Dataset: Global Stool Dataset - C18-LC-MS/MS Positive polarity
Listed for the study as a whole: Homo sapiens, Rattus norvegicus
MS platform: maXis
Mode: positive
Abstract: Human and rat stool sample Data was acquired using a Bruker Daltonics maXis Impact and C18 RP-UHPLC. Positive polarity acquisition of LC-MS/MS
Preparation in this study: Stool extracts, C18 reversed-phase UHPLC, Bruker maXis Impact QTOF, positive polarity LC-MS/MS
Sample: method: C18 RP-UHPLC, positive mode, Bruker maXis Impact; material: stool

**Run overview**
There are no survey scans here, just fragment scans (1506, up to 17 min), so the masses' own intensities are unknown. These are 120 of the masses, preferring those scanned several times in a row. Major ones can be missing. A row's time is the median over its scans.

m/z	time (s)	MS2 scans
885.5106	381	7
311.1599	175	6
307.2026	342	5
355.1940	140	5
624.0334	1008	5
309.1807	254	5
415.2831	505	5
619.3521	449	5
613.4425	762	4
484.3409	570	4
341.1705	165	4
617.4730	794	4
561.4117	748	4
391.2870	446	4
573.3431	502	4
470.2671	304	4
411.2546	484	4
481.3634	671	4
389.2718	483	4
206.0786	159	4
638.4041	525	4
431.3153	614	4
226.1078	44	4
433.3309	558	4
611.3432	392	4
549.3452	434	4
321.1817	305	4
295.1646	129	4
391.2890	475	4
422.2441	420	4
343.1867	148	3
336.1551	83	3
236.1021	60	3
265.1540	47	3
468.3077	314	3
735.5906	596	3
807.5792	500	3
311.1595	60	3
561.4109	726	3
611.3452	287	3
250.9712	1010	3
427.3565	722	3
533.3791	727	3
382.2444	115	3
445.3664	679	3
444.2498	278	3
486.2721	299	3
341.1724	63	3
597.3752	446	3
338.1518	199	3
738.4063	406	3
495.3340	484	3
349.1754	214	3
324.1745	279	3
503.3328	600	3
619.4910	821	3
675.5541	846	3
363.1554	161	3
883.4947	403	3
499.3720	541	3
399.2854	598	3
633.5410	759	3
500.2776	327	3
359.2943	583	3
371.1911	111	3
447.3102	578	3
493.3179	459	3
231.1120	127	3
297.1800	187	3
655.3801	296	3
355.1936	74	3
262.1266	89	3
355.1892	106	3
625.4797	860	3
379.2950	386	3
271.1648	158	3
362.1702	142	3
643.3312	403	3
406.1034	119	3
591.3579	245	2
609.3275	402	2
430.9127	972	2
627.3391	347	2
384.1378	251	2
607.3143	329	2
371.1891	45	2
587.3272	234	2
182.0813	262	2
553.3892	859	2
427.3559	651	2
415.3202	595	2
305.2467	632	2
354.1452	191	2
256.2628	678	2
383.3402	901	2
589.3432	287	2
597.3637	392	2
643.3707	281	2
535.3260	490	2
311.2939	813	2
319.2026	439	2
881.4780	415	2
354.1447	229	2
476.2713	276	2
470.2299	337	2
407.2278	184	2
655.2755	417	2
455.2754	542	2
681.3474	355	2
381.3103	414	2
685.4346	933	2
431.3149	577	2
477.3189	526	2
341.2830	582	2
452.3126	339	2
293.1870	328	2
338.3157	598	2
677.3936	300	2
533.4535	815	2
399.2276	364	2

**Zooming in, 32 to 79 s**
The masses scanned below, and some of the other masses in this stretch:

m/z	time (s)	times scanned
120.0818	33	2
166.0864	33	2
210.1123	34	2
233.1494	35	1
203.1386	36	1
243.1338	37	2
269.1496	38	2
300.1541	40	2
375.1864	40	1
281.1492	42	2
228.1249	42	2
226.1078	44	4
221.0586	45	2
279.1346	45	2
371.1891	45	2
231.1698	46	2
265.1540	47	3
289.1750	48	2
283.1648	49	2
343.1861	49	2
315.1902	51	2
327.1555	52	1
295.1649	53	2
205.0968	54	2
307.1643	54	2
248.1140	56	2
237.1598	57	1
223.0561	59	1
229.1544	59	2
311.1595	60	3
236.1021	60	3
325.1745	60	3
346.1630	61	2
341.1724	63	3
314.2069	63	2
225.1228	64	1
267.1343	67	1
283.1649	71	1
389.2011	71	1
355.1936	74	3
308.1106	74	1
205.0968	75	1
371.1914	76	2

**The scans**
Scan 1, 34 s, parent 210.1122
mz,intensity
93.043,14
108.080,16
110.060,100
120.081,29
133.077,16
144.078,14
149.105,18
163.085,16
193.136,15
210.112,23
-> Composition C11H16NO3+; not identified further.
Assigned peaks:
  210.112 = C11H16NO3+ (precursor)
  120.081 = C8H10N+ (loss of C3H6O3)
  110.060 = C6H8NO+ (loss of C5H8O2)
  108.080 = C7H10N+ (loss of C4H6O3)

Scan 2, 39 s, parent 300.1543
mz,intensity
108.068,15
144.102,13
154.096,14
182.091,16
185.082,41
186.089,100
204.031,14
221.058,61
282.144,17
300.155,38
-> Losses from the precursor: H2O to 282.144, C6H10O4 to 154.096. No confident formula. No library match.

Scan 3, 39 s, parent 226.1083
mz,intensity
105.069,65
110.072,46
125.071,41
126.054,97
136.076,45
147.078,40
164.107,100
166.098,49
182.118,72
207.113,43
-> Tentative composition C11H16NO4+. This scan alone may not settle the call.
Assigned peaks:
  182.118 = C10H16NO2+ (loss of CO2)
  164.107 = C10H14NO+ (loss of CH2O3)
  136.076 = C8H10NO+ (loss of C3H6O3)
  126.054 = C6H8NO2+ (loss of C5H8O2)
  105.069 = C8H9+ (loss of C3H7NO4)

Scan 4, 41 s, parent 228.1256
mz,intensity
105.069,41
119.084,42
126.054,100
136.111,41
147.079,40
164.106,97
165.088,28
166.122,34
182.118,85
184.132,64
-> No confident formula. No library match.

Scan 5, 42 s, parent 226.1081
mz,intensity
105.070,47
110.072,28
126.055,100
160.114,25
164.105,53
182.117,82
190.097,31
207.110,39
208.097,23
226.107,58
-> Tentative composition C11H16NO4+.
Assigned peaks:
  226.107 = C11H16NO4+ (precursor)
  208.097 = C11H14NO3+ (loss of H2O)
  182.117 = C10H16NO2+ (loss of CO2)
  164.105 = C10H14NO+ (loss of CH2O3)
  126.055 = C6H8NO2+ (loss of C5H8O2)
  105.070 = C8H9+ (loss of C3H7NO4)

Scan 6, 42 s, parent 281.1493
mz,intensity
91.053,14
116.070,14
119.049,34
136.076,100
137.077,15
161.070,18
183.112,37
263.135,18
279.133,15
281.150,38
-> Tentative composition C14H21N2O4+.
Assigned peaks:
  281.150 = C14H21N2O4+ (precursor)
  183.112 = C9H15N2O2+ (loss of C5H6O2)
  161.070 = C9H9N2O+ (loss of C5H12O3)
  136.076 = C8H10NO+ (loss of C6H11NO3)
  119.049 = C8H7O+ (loss of C6H14N2O3)
  116.070 = C5H10NO2+ (loss of C9H11NO2)
  91.053 = C7H7+ (loss of C7H14N2O4)

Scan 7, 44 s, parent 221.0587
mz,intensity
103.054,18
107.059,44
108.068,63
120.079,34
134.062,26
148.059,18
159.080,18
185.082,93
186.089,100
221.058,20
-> Tentative composition C10H10ClN4+.
Assigned peaks:
  221.058 = C10H10ClN4+ (precursor)
  185.082 = C10H9N4+ (loss of HCl)
  120.079 = C8H10N+ (loss of C2ClN3)
  107.059 = C6H7N2+ (loss of C4H3ClN2)
  103.054 = C8H7+ (loss of C2H3ClN4)

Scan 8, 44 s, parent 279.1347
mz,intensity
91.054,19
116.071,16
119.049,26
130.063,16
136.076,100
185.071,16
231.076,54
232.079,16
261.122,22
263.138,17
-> Ion C14H19N2O4+, likely [M+H]+ of C14H18N2O4; structure open. This scan alone may not settle the call.
Assigned peaks:
  261.122 = C14H17N2O3+ (loss of H2O)
  231.076 = C12H11N2O3+
  185.071 = C11H9N2O+
  136.076 = C8H10NO+ (loss of C6H9NO3)
  119.049 = C8H7O+ (loss of C6H12N2O3)
  116.071 = C5H10NO2+ (loss of C9H9NO2)
  91.054 = C7H7+ (loss of C7H12N2O4)

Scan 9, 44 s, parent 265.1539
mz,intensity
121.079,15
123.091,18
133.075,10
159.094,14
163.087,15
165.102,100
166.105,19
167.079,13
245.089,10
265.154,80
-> Ion C14H21N2O3+, likely [M+H]+ of C14H20N2O3; structure open. This scan alone may not settle the call.
Assigned peaks:
  265.154 = C14H21N2O3+ (precursor)
  165.102 = C9H13N2O+ (loss of C5H8O2)
  163.087 = C9H11N2O+ (loss of C5H10O2)
  133.075 = C8H9N2+ (loss of C6H12O3)
  123.091 = C7H11N2+ (loss of C7H10O3)

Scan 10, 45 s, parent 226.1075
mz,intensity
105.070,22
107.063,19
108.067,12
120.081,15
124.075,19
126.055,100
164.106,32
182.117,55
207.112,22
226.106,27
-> Tentative composition C11H16NO4+.
Assigned peaks:
  226.106 = C11H16NO4+ (precursor)
  182.117 = C10H16NO2+ (loss of CO2)
  164.106 = C10H14NO+ (loss of CH2O3)
  126.055 = C6H8NO2+ (loss of C5H8O2)
  124.075 = C7H10NO+ (loss of C4H6O3)
  120.081 = C8H10N+ (loss of C3H6O4)
  105.070 = C8H9+ (loss of C3H7NO4)

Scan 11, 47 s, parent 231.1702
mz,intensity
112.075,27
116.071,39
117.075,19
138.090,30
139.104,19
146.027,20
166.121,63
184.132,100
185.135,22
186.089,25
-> Tentative composition C11H23N2O3+. This scan alone may not settle the call.
Assigned peaks:
  184.132 = C10H18NO2+ (loss of CH5NO)
  166.121 = C10H16NO+
  138.090 = C8H12NO+
  116.071 = C5H10NO2+ (loss of C6H13NO)
  112.075 = C6H10NO+ (loss of C5H13NO2)

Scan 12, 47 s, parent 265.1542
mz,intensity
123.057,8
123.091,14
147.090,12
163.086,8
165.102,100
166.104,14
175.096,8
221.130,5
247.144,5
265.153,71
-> Ion C14H21N2O3+, likely [M+H]+ of C14H20N2O3; structure open. This scan alone may not settle the call.
Assigned peaks:
  265.153 = C14H21N2O3+ (precursor)
  247.144 = C14H19N2O2+ (loss of H2O)
  165.102 = C9H13N2O+ (loss of C5H8O2)
  163.086 = C9H11N2O+ (loss of C5H10O2)
  147.090 = C9H11N2+ (loss of C5H10O3)
  123.091 = C7H11N2+ (loss of C7H10O3)

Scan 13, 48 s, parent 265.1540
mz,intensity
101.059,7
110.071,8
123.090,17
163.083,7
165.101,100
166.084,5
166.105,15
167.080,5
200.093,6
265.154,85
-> Ion C14H21N2O3+, likely [M+H]+ of C14H20N2O3; structure open. This scan alone may not settle the call.
Assigned peaks:
  265.154 = C14H21N2O3+ (precursor)
  167.080 = C8H11N2O2+ (loss of C6H10O)
  165.101 = C9H13N2O+ (loss of C5H8O2)
  123.090 = C7H11N2+ (loss of C7H10O3)
  101.059 = C5H9O2+ (loss of C9H12N2O)

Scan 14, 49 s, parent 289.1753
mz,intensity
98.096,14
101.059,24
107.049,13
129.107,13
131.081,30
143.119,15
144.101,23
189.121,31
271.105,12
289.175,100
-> Losses from the precursor: C6H10O4 to 143.119. Fragments with one fitting formula: 143.119 C7H15N2O+, 98.096 C6H12N+. No confident formula. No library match.

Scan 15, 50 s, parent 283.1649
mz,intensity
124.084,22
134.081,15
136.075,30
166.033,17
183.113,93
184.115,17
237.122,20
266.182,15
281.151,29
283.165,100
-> Losses from the precursor: C2H6O to 237.122. Ranked ion formulas (unconfirmed): C14H23N2O4+ 0.25. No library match.

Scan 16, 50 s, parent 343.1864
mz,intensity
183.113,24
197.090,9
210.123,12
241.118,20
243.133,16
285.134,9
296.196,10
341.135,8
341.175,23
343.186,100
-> No confident formula. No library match.

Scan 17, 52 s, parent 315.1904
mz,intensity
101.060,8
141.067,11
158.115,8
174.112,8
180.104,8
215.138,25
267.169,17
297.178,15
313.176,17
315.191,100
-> Losses from the precursor: H2O to 297.178. Ranked ion formulas (unconfirmed): C15H27N2O5+ 0.81. The first would be C15H26N2O5 as [M+H]+. Under C15H27N2O5+: fragment formulas: 297.178 C15H25N2O4+, 267.169 C14H23N2O3+, 215.138 C10H19N2O3+, 174.112 C8H16NO3+, 101.060 C5H9O2+. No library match.

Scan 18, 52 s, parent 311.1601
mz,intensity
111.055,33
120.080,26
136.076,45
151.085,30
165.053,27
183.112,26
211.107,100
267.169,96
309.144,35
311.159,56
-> Losses from the precursor: CO2 to 267.169. Ranked ion formulas (unconfirmed): C15H23N2O5+ 0.87. The first would be C15H22N2O5 as [M+H]+. Under C15H23N2O5+: assigned product ions: 267.169 C14H23N2O3+, 211.107 C10H15N2O3+, 183.112 C9H15N2O2+, 165.053 C9H9O3+, 136.076 C8H10NO+, 120.080 C8H10N+, 111.055 C5H7N2O+. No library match.

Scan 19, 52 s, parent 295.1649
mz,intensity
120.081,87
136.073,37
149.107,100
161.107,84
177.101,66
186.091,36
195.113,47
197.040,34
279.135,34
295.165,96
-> Losses from the precursor: C6H10O4 to 149.107. Fragments with one fitting formula: 120.081 C8H10N+. Commonly read as 120.081 (phenylalanine immonium), though other structures fit. Ranked ion formulas (unconfirmed): C15H23N2O4+ 0.45. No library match.

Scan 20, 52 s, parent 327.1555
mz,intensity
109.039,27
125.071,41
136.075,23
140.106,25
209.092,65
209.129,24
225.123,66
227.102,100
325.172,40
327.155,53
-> Ranked ion formulas (unconfirmed): C15H23N2O6+ 0.71. The first would be C15H22N2O6 as [M+H]+. Under C15H23N2O6+: fragments: 227.102 C10H15N2O4+, 225.123 C11H17N2O3+, 209.129 C11H17N2O2+, 209.092 C10H13N2O3+, 140.106 C8H14NO+, 136.075 C8H10NO+, 125.071 C6H9N2O+, 109.039 C5H5N2O+. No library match.

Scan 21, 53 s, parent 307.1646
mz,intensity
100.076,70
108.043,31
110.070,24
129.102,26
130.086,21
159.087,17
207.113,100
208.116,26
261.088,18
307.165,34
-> Ranked ion formulas (unconfirmed): C16H23N2O4+ 0.44. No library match.

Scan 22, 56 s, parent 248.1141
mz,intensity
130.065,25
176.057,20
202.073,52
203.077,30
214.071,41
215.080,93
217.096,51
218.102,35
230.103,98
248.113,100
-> Ion C11H14N5O2+, likely [M+H]+ of C11H13N5O2; structure open. This scan alone may not settle the call.
Assigned peaks:
  248.113 = C11H14N5O2+ (precursor)
  230.103 = C11H12N5O+ (loss of H2O)
  218.102 = C10H12N5O+ (loss of CH2O)
  214.071 = C10H8N5O+
  176.057 = C7H6N5O+ (loss of C4H8O)
  130.065 = C9H8N+ (loss of C2H6N4O2)
Structure candidates for C11H13N5O2 [M+H]+, most likely first:
  CC(CO)c1cn2c3nc[nH]c3c(=O)n(C)c2n1 (in silico): 12%
  other: 88%

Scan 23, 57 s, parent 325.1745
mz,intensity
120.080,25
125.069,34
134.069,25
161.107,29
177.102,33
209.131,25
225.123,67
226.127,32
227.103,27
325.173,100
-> No confident formula. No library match.

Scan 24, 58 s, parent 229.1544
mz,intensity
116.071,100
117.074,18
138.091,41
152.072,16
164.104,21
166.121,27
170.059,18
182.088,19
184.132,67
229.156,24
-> Ion C11H21N2O3+, likely [M+H]+ of C11H20N2O3; structure open. This scan alone may not settle the call.
Assigned peaks:
  229.156 = C11H21N2O3+ (precursor)
  184.132 = C10H18NO2+ (loss of CH3NO)
  152.072 = C8H10NO2+
  138.091 = C8H12NO+ (loss of C3H9NO2)
  116.071 = C5H10NO2+ (loss of C6H11NO)

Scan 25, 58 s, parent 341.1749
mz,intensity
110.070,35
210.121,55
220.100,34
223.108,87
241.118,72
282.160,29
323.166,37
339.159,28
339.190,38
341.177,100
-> Losses from the precursor: H2O to 323.166. No confident formula. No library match.

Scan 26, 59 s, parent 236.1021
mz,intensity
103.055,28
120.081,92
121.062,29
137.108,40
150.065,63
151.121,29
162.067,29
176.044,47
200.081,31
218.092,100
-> Ion C11H14N3O3+, likely [M+H]+ of C11H13N3O3; structure open. This scan alone may not settle the call.
Assigned peaks:
  218.092 = C11H12N3O2+ (loss of H2O)
  200.081 = C11H10N3O+ (loss of 2 H2O)
  176.044 = C8H6N3O2+ (loss of C3H8O)
  162.067 = C8H8N3O+ (loss of C3H6O2)
  150.065 = C7H8N3O+ (loss of C4H6O2)
  137.108 = C8H13N2+ (loss of C3HNO3)
  121.062 = C3H9N2O3+ (loss of C8H5N)
  120.081 = C8H10N+ (loss of C3H4N2O3)
  103.055 = C8H7+ (loss of C3H7N3O3)
Structure candidates for C11H13N3O3 [M+H]+, most likely first:
  O=C(O)CCCNc1nc2ccc(O)cc2[nH]1 (in silico): 13%
  other: 87%

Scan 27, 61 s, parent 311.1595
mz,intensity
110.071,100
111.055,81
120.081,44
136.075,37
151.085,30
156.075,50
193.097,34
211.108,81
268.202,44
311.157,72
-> Fragments with one fitting formula: 120.081 C8H10N+. Commonly read as 120.081 (phenylalanine immonium), though other structures fit. No confident formula. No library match.

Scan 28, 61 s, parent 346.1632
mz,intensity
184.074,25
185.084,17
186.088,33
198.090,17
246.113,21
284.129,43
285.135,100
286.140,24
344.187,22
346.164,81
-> Tentative composition C19H24NO5+. This scan alone may not settle the call.
Assigned peaks:
  346.164 = C19H24NO5+ (precursor)
  284.129 = C17H18NO3+ (loss of C2H6O2)
  246.113 = C14H16NO3+ (loss of C5H8O2)
  198.090 = C13H12NO+ (loss of C6H12O4)

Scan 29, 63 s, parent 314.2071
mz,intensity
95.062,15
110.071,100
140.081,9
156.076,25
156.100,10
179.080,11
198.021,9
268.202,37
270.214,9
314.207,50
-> Tentative composition C15H28N3O4+.
Assigned peaks:
  314.207 = C15H28N3O4+ (precursor)
  268.202 = C14H26N3O2+ (loss of CH2O2)
  156.100 = C8H14NO2+ (loss of C7H14N2O2)
  156.076 = C6H10N3O2+ (loss of C9H18O2)
  140.081 = C6H10N3O+ (loss of C9H18O3)
  110.071 = C5H8N3+

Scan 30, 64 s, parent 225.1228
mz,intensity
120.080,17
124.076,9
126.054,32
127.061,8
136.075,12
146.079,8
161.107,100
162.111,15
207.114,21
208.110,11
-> Tentative composition C11H17N2O3+.
Assigned peaks:
  207.114 = C11H15N2O2+ (loss of H2O)
  161.107 = C10H13N2+ (loss of CH2O2 + H2O)
  136.075 = C8H10NO+ (loss of C3H7NO2)
  126.054 = C6H8NO2+ (loss of C5H9NO)
  124.076 = C7H10NO+ (loss of C4H7NO2)
  120.080 = C8H10N+ (loss of C3H7NO3)

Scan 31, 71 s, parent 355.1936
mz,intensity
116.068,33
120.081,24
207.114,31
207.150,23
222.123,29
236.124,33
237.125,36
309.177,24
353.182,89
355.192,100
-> Fragments with one fitting formula: 120.081 C8H10N+. Commonly read as 120.081 (phenylalanine immonium), though other structures fit. No confident formula. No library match.

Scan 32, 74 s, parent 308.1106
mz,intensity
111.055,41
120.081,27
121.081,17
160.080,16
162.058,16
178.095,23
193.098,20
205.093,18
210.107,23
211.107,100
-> Fragments with one fitting formula: 120.081 C8H10N+. Commonly read as 120.081 (phenylalanine immonium), though other structures fit. No confident formula. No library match.

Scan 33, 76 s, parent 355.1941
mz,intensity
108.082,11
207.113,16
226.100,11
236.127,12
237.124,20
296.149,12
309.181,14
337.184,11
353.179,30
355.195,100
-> Losses from the precursor: H2O to 337.184. Fragments with one fitting formula: 108.082 C7H10N+. No confident formula. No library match.

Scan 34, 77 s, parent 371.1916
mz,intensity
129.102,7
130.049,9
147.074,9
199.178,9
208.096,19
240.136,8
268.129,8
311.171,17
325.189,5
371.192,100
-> Losses from the precursor: C2H4O2 to 311.171. Ranked ion formulas (unconfirmed): C16H27N4O6+ 0.20. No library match.

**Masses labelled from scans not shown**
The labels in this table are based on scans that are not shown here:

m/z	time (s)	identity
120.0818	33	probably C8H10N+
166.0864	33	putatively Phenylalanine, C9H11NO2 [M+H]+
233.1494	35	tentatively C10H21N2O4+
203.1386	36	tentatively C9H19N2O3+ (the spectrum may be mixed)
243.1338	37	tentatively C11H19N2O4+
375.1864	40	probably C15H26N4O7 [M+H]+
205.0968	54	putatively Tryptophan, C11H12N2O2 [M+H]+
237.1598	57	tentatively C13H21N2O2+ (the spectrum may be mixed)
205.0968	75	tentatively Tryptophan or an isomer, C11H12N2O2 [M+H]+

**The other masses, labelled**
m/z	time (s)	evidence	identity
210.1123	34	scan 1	C11H16NO3+
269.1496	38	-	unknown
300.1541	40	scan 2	unknown
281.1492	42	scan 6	tentatively C14H21N2O4+
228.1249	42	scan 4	unknown
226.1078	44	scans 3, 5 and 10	tentatively C11H16NO4+
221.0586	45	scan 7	tentatively C10H10ClN4+
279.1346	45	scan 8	probably C14H18N2O4 [M+H]+
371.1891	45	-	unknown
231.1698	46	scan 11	tentatively C11H23N2O3+
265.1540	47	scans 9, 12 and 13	probably C14H20N2O3 [M+H]+
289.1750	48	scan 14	unknown
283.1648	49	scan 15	unknown
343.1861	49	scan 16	unknown
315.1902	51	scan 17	unknown
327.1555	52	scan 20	unknown
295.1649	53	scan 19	unknown
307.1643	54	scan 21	unknown
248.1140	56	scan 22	probably C11H13N5O2 [M+H]+
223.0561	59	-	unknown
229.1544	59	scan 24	probably C11H20N2O3 [M+H]+
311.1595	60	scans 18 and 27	unknown
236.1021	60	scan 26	probably C11H13N3O3 [M+H]+
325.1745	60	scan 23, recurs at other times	unknown (perhaps background, or a peak's tail)
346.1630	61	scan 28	tentatively C19H24NO5+
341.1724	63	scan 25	unknown
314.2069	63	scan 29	tentatively C15H28N3O4+
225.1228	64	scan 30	tentatively C11H17N2O3+
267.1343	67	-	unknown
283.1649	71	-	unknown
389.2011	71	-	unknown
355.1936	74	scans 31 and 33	unknown
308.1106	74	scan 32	unknown
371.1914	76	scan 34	unknown